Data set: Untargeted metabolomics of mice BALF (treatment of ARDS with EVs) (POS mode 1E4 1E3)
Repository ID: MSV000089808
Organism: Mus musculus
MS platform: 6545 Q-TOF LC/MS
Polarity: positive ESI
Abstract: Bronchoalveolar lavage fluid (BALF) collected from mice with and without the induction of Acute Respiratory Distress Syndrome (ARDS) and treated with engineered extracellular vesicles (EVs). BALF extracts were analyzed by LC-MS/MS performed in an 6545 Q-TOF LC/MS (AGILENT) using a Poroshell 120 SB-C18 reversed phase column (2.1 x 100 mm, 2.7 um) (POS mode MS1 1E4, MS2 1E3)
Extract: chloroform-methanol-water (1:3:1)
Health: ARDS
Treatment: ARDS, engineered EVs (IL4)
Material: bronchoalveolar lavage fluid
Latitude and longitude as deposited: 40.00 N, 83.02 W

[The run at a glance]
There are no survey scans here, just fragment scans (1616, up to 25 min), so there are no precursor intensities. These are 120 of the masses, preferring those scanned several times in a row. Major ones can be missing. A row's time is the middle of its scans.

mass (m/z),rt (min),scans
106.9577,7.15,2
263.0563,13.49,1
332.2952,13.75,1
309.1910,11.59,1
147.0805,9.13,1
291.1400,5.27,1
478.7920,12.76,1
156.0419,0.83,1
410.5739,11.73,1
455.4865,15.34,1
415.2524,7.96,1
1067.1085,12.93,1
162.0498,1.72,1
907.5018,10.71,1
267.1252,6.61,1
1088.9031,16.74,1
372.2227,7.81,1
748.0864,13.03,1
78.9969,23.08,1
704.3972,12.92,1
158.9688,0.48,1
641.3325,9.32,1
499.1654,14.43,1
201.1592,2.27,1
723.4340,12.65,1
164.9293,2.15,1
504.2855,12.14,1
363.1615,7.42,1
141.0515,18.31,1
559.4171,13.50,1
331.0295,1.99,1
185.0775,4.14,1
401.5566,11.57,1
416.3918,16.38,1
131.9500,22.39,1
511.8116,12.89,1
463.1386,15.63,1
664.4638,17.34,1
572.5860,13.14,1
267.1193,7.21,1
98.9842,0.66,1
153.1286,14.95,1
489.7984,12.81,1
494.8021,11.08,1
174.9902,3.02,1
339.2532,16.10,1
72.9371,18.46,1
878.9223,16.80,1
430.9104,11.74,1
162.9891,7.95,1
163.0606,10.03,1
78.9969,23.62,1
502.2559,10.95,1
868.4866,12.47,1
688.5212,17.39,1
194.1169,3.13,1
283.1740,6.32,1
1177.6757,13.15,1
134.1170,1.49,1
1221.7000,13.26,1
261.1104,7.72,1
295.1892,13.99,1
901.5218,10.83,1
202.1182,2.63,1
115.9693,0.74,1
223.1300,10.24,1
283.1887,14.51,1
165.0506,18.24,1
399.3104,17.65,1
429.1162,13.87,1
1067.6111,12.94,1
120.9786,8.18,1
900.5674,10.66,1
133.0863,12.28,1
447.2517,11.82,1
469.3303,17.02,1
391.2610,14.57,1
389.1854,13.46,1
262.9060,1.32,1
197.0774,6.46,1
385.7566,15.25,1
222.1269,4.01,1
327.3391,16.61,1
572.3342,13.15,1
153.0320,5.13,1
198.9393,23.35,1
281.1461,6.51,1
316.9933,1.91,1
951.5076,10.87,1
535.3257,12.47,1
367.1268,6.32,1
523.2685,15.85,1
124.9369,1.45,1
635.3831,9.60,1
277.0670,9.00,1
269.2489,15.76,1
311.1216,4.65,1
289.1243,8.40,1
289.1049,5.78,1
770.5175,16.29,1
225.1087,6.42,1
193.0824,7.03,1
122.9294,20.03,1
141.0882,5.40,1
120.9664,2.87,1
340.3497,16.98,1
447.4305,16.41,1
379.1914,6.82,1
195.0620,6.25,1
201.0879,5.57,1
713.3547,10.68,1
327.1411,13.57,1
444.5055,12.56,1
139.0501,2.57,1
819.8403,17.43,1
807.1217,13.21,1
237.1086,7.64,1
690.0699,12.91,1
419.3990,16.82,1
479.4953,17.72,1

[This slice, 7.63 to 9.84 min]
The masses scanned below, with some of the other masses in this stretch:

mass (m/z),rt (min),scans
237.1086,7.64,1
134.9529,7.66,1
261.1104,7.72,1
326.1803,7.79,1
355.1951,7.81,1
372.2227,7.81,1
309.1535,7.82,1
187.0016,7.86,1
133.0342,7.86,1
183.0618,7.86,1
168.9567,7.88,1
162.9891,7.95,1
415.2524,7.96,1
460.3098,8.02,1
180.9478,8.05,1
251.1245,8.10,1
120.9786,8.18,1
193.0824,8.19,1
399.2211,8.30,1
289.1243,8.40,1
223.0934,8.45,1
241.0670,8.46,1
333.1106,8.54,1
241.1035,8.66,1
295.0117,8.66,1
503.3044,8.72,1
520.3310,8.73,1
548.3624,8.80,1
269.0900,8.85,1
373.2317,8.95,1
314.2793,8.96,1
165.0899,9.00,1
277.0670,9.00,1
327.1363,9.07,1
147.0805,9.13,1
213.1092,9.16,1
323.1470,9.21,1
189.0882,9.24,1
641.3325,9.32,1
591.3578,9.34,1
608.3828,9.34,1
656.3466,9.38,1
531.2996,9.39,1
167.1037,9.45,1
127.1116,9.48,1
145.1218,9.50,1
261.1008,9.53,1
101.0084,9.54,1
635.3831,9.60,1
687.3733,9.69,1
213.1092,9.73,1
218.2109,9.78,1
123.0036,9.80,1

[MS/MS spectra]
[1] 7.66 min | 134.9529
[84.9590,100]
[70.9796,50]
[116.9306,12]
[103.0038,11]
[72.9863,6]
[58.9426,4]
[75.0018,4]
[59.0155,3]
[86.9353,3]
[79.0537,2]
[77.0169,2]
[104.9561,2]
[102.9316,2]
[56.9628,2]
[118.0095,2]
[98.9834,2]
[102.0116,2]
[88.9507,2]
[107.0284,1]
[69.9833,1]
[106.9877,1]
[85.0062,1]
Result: Reads as inorganic or metal-containing ion.

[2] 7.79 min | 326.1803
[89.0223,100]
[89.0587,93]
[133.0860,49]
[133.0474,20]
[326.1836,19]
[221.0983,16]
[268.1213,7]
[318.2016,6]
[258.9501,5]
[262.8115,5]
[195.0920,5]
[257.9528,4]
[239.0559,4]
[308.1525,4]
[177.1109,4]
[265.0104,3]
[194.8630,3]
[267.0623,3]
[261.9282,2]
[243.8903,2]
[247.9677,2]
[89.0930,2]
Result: Best ion formula, uncertain: C13H28NO8+. Another ion of the same compound would help confirm this.
Peak assignments:
89.0223 C3H5O3+
89.0587 C4H9O2+
133.0860 C6H13O3+
326.1836 C13H28NO8+ precursor

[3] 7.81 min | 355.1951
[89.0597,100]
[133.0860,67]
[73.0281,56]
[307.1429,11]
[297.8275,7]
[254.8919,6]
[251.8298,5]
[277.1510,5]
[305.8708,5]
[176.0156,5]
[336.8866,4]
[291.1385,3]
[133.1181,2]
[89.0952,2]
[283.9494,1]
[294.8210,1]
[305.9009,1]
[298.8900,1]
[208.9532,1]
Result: Composition C15H31O9+; not identified further. Another ion of the same compound would help confirm this.
Peak assignments:
73.0281 C3H5O2+
89.0597 C4H9O2+
133.0860 C6H13O3+

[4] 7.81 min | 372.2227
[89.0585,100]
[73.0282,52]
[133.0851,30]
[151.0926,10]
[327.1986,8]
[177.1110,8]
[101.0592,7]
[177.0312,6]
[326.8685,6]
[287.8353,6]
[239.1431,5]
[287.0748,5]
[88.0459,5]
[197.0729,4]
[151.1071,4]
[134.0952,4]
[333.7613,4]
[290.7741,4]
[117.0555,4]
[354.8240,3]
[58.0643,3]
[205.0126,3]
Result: Likely formula C15H30O9 ([M+NH4]+, ion C15H34NO9+). Likely class: Carboxylic acids and derivatives.
Chance of each structure for C15H30O9 [M+NH4]+:
O=COCCOCCOCCOCCOCCOCCOCCO (in silico), p=22%
O=C(O)CCOCCOCCOCCOCCOCCOCCO, p=5%
not listed, p=73%
Peak assignments:
73.0282 C3H5O2+
89.0585 C4H9O2+
101.0592 C5H9O2+
133.0851 C6H13O3+
177.1110 C8H17O4+
327.1986 C14H31O8+

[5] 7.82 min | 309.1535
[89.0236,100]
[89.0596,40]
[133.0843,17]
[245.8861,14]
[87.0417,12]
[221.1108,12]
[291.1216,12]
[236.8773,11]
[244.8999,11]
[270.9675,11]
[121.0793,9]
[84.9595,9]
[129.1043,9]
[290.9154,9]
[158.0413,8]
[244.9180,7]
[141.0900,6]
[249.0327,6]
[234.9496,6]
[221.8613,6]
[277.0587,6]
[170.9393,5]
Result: Best ion formula, uncertain: C13H25O8+.
Peak assignments:
89.0236 C3H5O3+
89.0596 C4H9O2+
141.0900 C8H13O2+

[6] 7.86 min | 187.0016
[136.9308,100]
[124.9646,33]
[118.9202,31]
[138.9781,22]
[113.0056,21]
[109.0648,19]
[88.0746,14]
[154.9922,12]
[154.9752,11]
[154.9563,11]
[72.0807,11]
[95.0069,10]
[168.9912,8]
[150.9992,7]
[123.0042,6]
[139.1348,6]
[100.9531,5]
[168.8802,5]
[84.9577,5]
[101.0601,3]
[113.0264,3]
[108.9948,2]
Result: Reads as inorganic or metal-containing ion.

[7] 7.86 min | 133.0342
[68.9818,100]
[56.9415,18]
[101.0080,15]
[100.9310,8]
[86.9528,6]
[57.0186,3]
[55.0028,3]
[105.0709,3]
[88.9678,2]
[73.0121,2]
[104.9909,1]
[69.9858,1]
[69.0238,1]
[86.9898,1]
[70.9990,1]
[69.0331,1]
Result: Reads as magnesium adduct ion (MgC3H9O4+).

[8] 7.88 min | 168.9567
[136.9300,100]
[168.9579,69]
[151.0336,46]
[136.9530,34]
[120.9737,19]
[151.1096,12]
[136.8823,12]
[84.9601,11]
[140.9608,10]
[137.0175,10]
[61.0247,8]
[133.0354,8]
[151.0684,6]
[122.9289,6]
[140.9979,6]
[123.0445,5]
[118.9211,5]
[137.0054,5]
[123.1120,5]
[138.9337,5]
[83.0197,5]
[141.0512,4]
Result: Reads as inorganic or metal-containing ion. This scan alone may not settle the call.

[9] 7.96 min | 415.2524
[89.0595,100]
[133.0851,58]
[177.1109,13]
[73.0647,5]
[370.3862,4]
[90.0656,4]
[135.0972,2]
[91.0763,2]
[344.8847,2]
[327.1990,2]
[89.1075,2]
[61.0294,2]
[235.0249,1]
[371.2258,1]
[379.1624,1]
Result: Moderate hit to Nonaethylene glycol, OCCOCCOCCOCCOCCOCCOCCOCCOCCO; C18H38O10 as [M+H]+. The formula is firmer than the structure.
Peak assignments:
89.0595 C4H9O2+
91.0763 C4H11O2+
133.0851 C6H13O3+
177.1109 C8H17O4+
327.1990 C14H31O8+
371.2258 C16H35O9+

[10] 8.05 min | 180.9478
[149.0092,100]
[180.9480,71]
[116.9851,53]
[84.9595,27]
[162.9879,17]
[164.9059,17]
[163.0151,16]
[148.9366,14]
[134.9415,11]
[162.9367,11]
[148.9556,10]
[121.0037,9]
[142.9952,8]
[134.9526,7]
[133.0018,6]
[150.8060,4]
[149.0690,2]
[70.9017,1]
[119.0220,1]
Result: Reads as inorganic or metal-containing ion.

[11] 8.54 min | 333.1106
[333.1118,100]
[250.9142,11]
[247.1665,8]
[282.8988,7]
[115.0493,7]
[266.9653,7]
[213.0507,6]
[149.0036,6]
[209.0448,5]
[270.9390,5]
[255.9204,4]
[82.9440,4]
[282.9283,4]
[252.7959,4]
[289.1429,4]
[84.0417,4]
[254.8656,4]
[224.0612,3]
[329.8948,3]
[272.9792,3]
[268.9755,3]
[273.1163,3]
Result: No annotation.

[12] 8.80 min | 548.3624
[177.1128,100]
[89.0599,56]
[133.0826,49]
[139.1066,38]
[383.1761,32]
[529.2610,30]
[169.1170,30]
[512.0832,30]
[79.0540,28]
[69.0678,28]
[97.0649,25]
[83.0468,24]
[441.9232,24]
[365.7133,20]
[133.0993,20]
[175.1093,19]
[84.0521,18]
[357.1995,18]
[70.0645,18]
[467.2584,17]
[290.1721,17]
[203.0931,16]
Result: Unknown.

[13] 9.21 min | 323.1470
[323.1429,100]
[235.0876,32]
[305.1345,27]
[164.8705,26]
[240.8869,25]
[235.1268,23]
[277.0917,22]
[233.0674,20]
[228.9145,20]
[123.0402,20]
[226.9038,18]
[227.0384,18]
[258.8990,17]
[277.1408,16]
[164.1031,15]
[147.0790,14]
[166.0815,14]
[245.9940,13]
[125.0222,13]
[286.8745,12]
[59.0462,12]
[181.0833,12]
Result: Best ion formula, uncertain: C15H24NaO6+. The call may need more than this one scan. Much of the strong signal is not assigned to this ion.

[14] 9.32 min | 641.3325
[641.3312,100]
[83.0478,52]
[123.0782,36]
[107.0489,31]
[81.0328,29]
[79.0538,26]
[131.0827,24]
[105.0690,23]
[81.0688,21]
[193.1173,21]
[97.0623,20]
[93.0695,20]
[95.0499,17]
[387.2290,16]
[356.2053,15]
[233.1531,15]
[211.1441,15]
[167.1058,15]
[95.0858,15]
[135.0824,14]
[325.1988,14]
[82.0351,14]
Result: Not annotated.

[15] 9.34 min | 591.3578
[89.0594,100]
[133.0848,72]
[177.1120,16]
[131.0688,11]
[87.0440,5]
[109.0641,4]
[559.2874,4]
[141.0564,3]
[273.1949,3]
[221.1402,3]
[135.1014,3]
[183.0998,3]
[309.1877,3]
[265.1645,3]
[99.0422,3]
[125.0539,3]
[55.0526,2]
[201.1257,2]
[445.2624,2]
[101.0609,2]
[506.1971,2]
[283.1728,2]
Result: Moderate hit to HO-PEG13-OH, OCCOCCOCCOCCOCCOCCOCCOCCOCCOCCOCCOCCOCCO; C26H54O14 as [M+H]+. The formula is firmer than the structure.
Peak assignments:
87.0440 C4H7O2+
89.0594 C4H9O2+
131.0688 C6H11O3+
133.0848 C6H13O3+
135.1014 C6H15O3+
177.1120 C8H17O4+
265.1645 C12H25O6+

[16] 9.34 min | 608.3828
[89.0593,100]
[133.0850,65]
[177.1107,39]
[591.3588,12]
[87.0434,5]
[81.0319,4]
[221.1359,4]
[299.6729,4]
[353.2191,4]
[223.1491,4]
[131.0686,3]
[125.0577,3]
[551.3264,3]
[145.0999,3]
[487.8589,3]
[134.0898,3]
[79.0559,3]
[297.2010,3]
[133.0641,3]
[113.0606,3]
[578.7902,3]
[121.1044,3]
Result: Elutes with scan 15, and together they fit one molecule, C26H54O14, as [M+H]+ there and [M+NH4]+ here. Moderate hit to HO-PEG13-OH, OCCOCCOCCOCCOCCOCCOCCOCCOCCOCCOCCOCCOCCO; C26H54O14 as [M+NH4]+. The formula is firmer than the structure.
Peak assignments:
87.0434 C4H7O2+
89.0593 C4H9O2+
133.0850 C6H13O3+
177.1107 C8H17O4+
223.1491 C17H19+

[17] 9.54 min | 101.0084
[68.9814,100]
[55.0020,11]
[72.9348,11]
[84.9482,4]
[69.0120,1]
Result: Reads as inorganic or metal-containing ion.

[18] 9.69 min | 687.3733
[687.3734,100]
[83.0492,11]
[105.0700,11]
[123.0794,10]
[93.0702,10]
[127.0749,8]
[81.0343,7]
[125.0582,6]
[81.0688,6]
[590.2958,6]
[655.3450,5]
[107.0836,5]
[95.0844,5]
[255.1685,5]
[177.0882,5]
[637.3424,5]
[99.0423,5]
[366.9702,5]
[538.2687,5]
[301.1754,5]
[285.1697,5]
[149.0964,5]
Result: Best ion formula, uncertain: C36H56NaO11+. The call may need more than this one scan.
Peak assignments:
81.0343 C5H5O+
81.0688 C6H9+
83.0492 C5H7O+
93.0702 C7H9+
95.0844 C7H11+
99.0423 C3H8NaO2+
105.0700 C8H9+
123.0794 C8H11O+
125.0582 C7H9O2+
127.0749 C7H11O2+
149.0964 C10H13O+
177.0882 C9H14NaO2+
285.1697 C15H25O5+
301.1754 C17H26NaO3+
655.3450 C35H52NaO10+
687.3734 C36H56NaO11+ precursor

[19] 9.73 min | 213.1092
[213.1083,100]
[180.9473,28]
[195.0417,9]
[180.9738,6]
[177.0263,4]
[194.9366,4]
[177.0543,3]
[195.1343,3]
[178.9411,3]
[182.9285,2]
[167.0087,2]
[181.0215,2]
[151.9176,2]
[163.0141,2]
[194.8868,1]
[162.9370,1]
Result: Best ion formula, uncertain: C9H18NaO4+. Another ion of the same compound would help confirm this.

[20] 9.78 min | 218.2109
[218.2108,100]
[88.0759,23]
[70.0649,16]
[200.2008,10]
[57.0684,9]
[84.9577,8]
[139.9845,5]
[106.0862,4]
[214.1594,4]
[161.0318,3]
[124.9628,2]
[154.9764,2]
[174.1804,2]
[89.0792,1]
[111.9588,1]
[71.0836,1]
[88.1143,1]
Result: Likely formula C12H27NO2 ([M+H]+, ion C12H28NO2+). This scan alone may not settle the call.
Chance of each structure:
2-[2-hydroxyethyl(octyl)amino]ethanol, CCCCCCCCN(CCO)CCO as [M+H]+, p=16%
Dodecanoic acid, CCCCCCCCCCCC(=O)O as [M+NH4]+, p=6%
not listed, p=78%
Peak assignments:
70.0649 C4H8N+
88.0759 C4H10NO+
106.0862 C4H12NO2+
200.2008 C12H26NO+
218.2108 C12H28NO2+ precursor

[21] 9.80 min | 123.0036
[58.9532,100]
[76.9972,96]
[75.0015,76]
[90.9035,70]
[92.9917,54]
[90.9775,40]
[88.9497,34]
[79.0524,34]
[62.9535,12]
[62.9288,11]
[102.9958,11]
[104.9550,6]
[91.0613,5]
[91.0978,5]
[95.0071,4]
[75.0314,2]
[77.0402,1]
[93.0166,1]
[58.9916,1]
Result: Reads as inorganic or metal-containing ion. This scan alone may not settle the call.

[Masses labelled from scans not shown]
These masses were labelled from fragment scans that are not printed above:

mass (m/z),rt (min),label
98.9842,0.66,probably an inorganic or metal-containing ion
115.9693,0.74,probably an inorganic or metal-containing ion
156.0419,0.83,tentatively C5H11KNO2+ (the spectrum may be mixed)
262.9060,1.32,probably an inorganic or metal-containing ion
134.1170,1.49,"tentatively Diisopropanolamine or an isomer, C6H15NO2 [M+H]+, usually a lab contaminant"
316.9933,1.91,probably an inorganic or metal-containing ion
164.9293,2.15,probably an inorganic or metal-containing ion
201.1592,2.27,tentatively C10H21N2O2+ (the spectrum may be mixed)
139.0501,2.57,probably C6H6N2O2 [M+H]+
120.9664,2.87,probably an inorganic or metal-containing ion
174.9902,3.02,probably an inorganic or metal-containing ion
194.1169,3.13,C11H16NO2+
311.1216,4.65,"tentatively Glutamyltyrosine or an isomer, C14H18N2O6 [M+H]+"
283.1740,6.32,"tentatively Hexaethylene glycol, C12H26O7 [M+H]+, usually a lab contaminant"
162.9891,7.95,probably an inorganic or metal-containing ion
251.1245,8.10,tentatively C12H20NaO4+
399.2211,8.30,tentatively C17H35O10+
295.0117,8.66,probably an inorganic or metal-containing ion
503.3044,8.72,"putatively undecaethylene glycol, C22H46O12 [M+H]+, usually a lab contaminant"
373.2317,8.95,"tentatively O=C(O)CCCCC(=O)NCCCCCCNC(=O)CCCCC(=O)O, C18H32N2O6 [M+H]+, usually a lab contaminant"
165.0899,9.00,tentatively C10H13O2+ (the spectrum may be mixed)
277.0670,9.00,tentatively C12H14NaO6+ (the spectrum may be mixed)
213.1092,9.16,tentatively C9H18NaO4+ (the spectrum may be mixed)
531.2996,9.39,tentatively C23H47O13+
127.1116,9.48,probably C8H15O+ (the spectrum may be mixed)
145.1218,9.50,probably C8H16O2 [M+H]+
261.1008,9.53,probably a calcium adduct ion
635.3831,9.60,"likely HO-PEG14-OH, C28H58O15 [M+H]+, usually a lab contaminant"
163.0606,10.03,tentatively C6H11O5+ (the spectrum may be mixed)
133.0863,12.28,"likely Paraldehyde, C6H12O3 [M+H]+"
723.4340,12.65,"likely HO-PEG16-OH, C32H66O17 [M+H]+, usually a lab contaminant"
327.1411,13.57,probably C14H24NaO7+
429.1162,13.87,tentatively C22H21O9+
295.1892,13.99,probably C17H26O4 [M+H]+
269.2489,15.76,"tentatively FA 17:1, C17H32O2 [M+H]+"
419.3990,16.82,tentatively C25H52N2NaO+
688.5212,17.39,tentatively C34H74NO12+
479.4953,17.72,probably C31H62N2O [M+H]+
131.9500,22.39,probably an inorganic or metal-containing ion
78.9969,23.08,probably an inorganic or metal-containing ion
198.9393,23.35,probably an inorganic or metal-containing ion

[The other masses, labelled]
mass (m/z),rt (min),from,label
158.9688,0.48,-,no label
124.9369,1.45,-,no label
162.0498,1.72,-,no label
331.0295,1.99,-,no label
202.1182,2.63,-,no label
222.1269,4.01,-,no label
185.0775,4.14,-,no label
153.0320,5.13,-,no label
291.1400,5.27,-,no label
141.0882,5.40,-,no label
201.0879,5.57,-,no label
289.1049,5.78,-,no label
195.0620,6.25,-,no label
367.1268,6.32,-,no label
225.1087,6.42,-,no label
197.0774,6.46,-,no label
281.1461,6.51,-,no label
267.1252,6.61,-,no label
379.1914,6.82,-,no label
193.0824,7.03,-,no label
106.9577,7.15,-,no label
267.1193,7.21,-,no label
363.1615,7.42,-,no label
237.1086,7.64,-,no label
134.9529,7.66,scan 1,probably an inorganic or metal-containing ion
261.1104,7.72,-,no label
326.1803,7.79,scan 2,tentatively C13H28NO8+
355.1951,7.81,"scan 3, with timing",probably [M+H]+ of the molecule that gives 372.2227 (C15H30O9)
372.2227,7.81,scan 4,probably C15H30O9 [M+NH4]+
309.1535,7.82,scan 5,tentatively C13H25O8+
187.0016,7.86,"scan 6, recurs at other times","probably an inorganic or metal-containing ion (perhaps background, or a peak's tail)"
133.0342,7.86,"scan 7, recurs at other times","probably a magnesium adduct ion (perhaps background, or a peak's tail)"
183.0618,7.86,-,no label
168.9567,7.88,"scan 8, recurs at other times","probably an inorganic or metal-containing ion (perhaps background, or a peak's tail)"
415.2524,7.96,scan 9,"tentatively Nonaethylene glycol or an isomer, C18H38O10 [M+H]+, usually a lab contaminant"
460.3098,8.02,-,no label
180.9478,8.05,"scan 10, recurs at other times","probably an inorganic or metal-containing ion (perhaps background, or a peak's tail)"
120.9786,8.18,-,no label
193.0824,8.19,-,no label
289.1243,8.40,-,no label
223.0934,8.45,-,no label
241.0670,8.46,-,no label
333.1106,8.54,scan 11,no label
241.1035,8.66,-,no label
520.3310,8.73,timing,"probably [M+NH4]+ of the molecule that gives 503.3044 (putatively undecaethylene glycol), usually a lab contaminant"
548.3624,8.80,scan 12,no label
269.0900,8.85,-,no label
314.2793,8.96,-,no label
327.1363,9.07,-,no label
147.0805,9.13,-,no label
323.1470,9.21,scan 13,tentatively C15H24NaO6+ (the spectrum may be mixed)
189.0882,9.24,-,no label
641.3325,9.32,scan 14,no label
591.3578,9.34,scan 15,"tentatively HO-PEG13-OH or an isomer, C26H54O14 [M+H]+, usually a lab contaminant"
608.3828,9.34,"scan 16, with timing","probably [M+NH4]+ of the molecule that gives 591.3578 (tentatively HO-PEG13-OH or an isomer), usually a lab contaminant"
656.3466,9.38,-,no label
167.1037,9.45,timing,probably [M+Na]+ of the molecule that gives 145.1218 (C8H16O2)
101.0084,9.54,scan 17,probably an inorganic or metal-containing ion
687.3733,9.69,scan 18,tentatively C36H56NaO11+
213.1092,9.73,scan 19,tentatively C9H18NaO4+
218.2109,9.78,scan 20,probably C12H27NO2 [M+H]+
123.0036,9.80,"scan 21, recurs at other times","probably an inorganic or metal-containing ion (perhaps background, or a peak's tail)"
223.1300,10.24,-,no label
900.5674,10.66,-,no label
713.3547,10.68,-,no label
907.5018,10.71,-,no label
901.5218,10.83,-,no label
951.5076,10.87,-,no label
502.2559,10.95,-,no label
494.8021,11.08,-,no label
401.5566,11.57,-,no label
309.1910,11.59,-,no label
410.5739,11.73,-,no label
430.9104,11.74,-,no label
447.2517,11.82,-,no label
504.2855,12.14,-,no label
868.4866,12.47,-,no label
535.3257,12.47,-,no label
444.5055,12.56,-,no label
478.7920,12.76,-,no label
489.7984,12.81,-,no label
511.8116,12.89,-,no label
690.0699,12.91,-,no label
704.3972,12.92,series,"likely a PEG-type polymer or detergent, one of a series with steps of C2H4O"
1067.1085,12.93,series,"likely a PEG-type polymer or detergent, one of a series with steps of C2H4O"
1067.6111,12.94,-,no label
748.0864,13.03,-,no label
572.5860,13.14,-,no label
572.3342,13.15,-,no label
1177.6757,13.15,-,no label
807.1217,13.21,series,"likely a PEG-type polymer or detergent, one of a series with steps of C2H4O"
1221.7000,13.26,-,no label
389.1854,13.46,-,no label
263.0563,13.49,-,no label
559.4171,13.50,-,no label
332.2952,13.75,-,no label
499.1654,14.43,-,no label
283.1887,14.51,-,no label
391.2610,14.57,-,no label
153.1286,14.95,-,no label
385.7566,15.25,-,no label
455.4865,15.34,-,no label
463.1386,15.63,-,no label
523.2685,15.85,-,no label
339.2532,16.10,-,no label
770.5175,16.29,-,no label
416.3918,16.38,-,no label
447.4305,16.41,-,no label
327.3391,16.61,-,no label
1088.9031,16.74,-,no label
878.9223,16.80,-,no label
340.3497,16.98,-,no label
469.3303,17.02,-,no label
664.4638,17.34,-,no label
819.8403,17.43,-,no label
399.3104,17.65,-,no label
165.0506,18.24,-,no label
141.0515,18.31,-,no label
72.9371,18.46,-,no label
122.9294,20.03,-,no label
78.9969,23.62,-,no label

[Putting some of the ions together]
- At 7.81 min, 2 masses probably come from one molecule, C15H30O9: 372.2227 [M+NH4]+ and 355.1951 [M+H]+.
- At 8.72 min, 2 masses probably come from one molecule, putatively undecaethylene glycol (C22H46O12), usually a lab contaminant: 503.3044 [M+H]+ and 520.3310 [M+NH4]+.
- At 9.34 min, 2 masses probably come from one molecule, tentatively HO-PEG13-OH or an isomer (C26H54O14), usually a lab contaminant: 591.3578 [M+H]+ and 608.3828 [M+NH4]+.
- At 9.50 min, 2 masses probably come from one molecule, C8H16O2: 145.1218 [M+H]+ and 167.1037 [M+Na]+.